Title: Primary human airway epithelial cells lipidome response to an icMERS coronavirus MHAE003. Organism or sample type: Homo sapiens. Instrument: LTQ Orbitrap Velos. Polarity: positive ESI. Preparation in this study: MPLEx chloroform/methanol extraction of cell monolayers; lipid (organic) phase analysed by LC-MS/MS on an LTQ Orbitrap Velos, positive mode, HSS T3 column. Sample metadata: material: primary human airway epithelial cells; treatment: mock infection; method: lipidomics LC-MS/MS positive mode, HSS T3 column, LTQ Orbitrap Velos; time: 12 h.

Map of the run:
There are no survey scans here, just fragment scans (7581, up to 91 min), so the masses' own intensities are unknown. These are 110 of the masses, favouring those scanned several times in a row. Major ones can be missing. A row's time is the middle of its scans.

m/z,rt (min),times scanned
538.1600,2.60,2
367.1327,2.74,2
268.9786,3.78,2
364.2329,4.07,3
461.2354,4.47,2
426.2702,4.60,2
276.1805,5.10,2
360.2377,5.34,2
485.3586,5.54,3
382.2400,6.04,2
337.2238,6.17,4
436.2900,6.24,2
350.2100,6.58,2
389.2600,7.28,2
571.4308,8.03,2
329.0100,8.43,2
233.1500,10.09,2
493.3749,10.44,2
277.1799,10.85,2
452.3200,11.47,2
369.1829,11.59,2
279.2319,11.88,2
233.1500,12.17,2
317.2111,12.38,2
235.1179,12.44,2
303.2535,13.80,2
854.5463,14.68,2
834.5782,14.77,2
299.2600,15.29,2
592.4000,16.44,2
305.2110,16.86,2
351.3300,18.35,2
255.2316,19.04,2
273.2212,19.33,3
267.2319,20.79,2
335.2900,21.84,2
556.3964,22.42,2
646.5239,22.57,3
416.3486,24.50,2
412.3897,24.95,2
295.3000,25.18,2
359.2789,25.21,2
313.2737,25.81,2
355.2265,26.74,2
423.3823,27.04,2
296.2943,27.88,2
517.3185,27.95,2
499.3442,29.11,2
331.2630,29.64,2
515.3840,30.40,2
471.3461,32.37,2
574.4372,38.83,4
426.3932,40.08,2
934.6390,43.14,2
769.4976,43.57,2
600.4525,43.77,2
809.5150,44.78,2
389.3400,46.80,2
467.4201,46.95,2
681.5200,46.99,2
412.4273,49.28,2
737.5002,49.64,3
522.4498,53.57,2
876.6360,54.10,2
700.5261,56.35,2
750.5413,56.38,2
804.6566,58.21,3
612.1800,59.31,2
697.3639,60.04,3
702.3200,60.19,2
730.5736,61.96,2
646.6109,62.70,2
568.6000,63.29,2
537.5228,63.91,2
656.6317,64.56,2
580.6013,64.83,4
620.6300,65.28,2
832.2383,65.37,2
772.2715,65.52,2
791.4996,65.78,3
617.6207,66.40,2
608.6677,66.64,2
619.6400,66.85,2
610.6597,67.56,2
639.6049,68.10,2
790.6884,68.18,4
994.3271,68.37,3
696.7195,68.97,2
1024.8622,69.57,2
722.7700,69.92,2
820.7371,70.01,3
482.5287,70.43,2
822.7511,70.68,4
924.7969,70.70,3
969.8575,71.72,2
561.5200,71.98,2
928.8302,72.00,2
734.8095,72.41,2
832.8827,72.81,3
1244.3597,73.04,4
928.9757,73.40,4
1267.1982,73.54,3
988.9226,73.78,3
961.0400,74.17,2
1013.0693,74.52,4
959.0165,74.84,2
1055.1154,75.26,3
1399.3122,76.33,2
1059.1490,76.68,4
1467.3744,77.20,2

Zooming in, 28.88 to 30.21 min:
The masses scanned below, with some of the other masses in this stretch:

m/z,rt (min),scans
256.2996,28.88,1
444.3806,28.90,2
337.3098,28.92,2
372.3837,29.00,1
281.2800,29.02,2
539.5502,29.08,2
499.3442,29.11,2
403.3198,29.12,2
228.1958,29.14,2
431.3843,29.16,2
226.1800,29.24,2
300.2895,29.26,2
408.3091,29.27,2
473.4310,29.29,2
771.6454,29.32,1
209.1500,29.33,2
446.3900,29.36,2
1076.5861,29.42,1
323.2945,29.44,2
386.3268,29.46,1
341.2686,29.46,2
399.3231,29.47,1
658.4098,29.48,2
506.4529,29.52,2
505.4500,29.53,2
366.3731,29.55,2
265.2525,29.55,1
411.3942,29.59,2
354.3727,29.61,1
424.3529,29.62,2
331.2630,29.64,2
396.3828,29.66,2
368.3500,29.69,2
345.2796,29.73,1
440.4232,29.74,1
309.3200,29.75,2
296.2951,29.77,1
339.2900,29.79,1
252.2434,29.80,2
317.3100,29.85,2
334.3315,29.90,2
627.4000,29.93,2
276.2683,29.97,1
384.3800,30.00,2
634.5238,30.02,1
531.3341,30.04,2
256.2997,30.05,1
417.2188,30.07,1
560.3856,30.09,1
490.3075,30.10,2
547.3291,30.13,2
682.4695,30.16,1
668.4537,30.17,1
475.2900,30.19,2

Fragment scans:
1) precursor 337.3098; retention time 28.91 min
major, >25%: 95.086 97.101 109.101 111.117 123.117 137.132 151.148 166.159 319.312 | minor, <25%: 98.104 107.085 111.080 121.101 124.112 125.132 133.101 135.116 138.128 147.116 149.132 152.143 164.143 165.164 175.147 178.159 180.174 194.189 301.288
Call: The ion is C22H41O2+.
Peak assignments: 95.086 C7H11+; 97.101 C7H13+; 107.085 C8H11+; 109.101 C8H13+; 111.080 C7H11O+; 111.117 C8H15+; 121.101 C9H13+; 123.117 C9H15+; 125.132 C9H17+; 133.101 C10H13+; 135.116 C10H15+; 137.132 C10H17+; 147.116 C11H15+; 149.132 C11H17+; 151.148 C11H19+; 165.164 C12H21+; 175.147 C13H19+; 301.288 C22H37+ (loss of 2 H2O)

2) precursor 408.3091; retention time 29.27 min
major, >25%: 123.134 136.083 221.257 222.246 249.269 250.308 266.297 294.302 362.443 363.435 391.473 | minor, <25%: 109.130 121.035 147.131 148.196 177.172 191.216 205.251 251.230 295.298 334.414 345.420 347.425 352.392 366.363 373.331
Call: Best ion formula, uncertain: C24H42NO4+. A better scan would help confirm this. Much of the strong signal is not assigned to this ion.

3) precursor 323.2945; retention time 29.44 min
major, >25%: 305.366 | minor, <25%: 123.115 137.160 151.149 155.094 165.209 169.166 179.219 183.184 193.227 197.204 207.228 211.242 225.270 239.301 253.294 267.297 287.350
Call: The ion is C21H39O2+. A better scan would help confirm this. Much of the strong signal is not assigned to this ion.

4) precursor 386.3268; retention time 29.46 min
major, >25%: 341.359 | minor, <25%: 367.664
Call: Best ion formula, uncertain: C22H44NO4+. Much of the strong signal is not assigned to this ion.

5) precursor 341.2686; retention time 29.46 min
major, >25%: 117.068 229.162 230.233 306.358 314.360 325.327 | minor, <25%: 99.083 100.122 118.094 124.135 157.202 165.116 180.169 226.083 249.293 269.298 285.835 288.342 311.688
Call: Best ion formula, uncertain: C20H37O4+. This ion alone may not settle the call. Much of the strong signal is not assigned to this ion.

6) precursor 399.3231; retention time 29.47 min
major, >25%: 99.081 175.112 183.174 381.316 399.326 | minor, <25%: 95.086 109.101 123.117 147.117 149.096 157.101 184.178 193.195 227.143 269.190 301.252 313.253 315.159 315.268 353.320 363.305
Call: Best ion formula, uncertain: C27H43O2+.
Peak assignments: 95.086 C7H11+; 99.081 C6H11O+; 109.101 C8H13+; 123.117 C9H15+; 147.117 C11H15+; 149.096 C10H13O+; 157.101 C12H13+; 175.112 C12H15O+; 183.174 C12H23O+; 193.195 C14H25+; 227.143 C16H19O+; 269.190 C19H25O+; 301.252 C21H33O+ (loss of C6H10O); 313.253 C22H33O+ (loss of C5H10O); 315.268 C22H35O+ (loss of C5H8O); 353.320 C26H41+ (loss of CH2O2); 363.305 C27H39+ (loss of 2 H2O); 381.316 C27H41O+ (loss of H2O); 399.326 precursor

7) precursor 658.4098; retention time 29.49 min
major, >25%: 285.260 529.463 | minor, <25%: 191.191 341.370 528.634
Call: Best ion formula, uncertain: C41H56NO6+. A better scan would help confirm this. Much of the strong signal is not assigned to this ion.

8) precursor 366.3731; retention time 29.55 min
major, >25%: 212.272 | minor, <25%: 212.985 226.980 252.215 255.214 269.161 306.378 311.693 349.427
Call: The ion is C24H48NO+. A better scan would help confirm this. Much of the strong signal is not assigned to this ion.

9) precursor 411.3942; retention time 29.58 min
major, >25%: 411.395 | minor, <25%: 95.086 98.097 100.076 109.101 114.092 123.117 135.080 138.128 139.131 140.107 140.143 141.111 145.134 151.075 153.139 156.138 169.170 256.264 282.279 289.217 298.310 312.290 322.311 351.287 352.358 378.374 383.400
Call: Best ion formula, uncertain: C25H51N2O2+.
Candidates for C25H50N2O2 [M+H]+, with the chance of each: CCCCCCCCCCCCCCCC(=O)NC1CC(C)(C)N(O)C(C)(C)C1: 0.15; CCCCCCCCCCCC(=O)N(CCCC)C1CC(C)(C)N(O)C(C)(C)C1: 0.05; other: 0.80
Peak assignments: 95.086 C7H11+; 98.097 C6H12N+; 100.076 C5H10NO+; 109.101 C8H13+; 114.092 C6H12NO+; 123.117 C9H15+; 135.080 C9H11O+; 138.128 C9H16N+; 140.107 C8H14NO+; 140.143 C9H18N+; 145.134 C7H17N2O+; 151.075 C9H11O2+; 153.139 C9H17N2+; 156.138 C9H18NO+; 169.170 C10H21N2+; 256.264 C16H34NO+; 282.279 C18H36NO+; 298.310 C19H40NO+; 312.290 C19H38NO2+ (loss of C6H13N); 322.311 C21H40NO+ (loss of C4H11NO); 352.358 C23H46NO+ (loss of C2H5NO); 383.400 C24H51N2O+ (loss of CO); 411.395 precursor

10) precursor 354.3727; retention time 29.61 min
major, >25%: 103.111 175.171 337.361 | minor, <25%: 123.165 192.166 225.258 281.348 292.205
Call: Best ion formula, uncertain: C23H48NO+. A better scan would help confirm this. Much of the strong signal is not assigned to this ion.

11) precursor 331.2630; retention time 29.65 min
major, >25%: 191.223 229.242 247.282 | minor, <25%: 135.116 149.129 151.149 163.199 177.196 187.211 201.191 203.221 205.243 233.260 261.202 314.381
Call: The ion is C22H35O2+. A better scan would help confirm this. Much of the strong signal is not assigned to this ion.

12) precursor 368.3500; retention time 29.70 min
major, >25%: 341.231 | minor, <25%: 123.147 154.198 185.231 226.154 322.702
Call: Best ion formula, uncertain: C23H46NO2+. A better scan would help confirm this. Much of the strong signal is not assigned to this ion.

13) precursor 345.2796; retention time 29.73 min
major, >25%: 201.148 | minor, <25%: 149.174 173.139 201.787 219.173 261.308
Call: Best ion formula, uncertain: C23H37O2+. A better scan would help confirm this. Much of the strong signal is not assigned to this ion.

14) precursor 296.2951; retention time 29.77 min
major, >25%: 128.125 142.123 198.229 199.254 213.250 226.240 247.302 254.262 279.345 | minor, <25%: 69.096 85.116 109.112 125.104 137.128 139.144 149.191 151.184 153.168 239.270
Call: Best ion formula, uncertain: C19H38NO+. A better scan would help confirm this. Much of the strong signal is not assigned to this ion.

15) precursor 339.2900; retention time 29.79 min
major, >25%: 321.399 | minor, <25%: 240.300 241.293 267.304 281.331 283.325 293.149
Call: Best ion formula, uncertain: C21H39O3+. A better scan would help confirm this. Much of the strong signal is not assigned to this ion.

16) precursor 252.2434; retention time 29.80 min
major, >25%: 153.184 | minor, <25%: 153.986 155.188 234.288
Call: The ion is C15H30N3+. A better scan would help confirm this. Much of the strong signal is not assigned to this ion.

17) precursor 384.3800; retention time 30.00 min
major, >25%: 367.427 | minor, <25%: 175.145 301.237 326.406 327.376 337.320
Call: Best ion formula, uncertain: C24H50NO2+. A better scan would help confirm this. Much of the strong signal is not assigned to this ion.

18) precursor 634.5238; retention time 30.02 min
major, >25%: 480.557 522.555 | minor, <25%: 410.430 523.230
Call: Reads as inorganic or metal-containing ion.

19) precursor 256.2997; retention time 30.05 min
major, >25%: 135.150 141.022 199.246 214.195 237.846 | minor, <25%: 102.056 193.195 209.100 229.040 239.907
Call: Best ion formula, uncertain: C17H38N+. Much of the strong signal is not assigned to this ion.

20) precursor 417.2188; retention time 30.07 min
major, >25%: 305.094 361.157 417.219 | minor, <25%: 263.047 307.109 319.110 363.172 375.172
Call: Formula candidates: C24H34O4P+, score 0.15. Neutral losses: C4H8 to 361.157.

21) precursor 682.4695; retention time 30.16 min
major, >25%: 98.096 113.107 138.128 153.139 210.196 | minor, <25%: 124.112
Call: Low-mass fragments fit 153.139 C9H17N2+, 138.128 C9H16N+, 113.107 C6H13N2+, 98.096 C6H12N+.

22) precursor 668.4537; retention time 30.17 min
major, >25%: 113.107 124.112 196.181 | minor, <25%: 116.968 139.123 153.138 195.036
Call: Low-mass fragments fit 153.138 C9H17N2+, 139.123 C8H15N2+, 124.112 C8H14N+, 113.107 C6H13N2+.

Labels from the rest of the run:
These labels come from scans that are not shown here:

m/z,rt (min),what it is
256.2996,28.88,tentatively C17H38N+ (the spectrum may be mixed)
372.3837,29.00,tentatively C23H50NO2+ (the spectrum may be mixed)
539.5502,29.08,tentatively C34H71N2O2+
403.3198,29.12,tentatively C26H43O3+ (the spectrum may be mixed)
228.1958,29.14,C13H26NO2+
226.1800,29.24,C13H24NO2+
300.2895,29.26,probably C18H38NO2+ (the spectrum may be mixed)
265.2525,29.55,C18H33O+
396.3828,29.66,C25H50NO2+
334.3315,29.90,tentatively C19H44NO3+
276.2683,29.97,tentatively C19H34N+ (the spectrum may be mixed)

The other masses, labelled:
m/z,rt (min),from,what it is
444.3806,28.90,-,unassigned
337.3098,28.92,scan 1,C22H41O2+
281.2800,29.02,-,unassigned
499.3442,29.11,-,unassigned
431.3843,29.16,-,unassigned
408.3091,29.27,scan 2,tentatively C24H42NO4+ (the spectrum may be mixed)
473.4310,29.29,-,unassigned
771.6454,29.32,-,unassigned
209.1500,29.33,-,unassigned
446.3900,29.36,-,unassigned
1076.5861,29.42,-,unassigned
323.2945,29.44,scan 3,probably C21H39O2+ (the spectrum may be mixed)
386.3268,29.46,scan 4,tentatively C22H44NO4+ (the spectrum may be mixed)
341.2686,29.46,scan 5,tentatively C20H37O4+ (the spectrum may be mixed)
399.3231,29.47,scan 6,tentatively C27H43O2+
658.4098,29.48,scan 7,tentatively C41H56NO6+ (the spectrum may be mixed)
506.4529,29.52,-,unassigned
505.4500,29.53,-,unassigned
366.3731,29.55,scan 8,probably C24H48NO+ (the spectrum may be mixed)
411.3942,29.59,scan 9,tentatively C25H51N2O2+
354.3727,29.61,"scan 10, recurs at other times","tentatively C23H48NO+ (the spectrum may be mixed) (perhaps background, or a peak's tail)"
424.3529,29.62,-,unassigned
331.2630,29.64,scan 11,probably C22H35O2+ (the spectrum may be mixed)
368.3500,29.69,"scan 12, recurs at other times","tentatively C23H46NO2+ (the spectrum may be mixed) (perhaps background, or a peak's tail)"
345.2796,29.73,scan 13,tentatively C23H37O2+ (the spectrum may be mixed)
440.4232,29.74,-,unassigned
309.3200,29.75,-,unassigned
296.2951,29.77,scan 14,tentatively C19H38NO+ (the spectrum may be mixed)
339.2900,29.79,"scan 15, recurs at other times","tentatively C21H39O3+ (the spectrum may be mixed) (perhaps background, or a peak's tail)"
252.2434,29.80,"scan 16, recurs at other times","probably C15H30N3+ (the spectrum may be mixed) (perhaps background, or a peak's tail)"
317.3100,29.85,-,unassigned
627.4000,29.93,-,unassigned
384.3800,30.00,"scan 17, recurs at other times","tentatively C24H50NO2+ (the spectrum may be mixed) (perhaps background, or a peak's tail)"
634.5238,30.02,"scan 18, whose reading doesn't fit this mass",unassigned
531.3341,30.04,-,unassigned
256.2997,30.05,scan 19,tentatively C17H38N+ (the spectrum may be mixed)
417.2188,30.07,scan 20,unassigned
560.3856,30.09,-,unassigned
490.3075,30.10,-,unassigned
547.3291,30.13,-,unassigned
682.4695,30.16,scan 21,unassigned
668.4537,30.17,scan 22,unassigned
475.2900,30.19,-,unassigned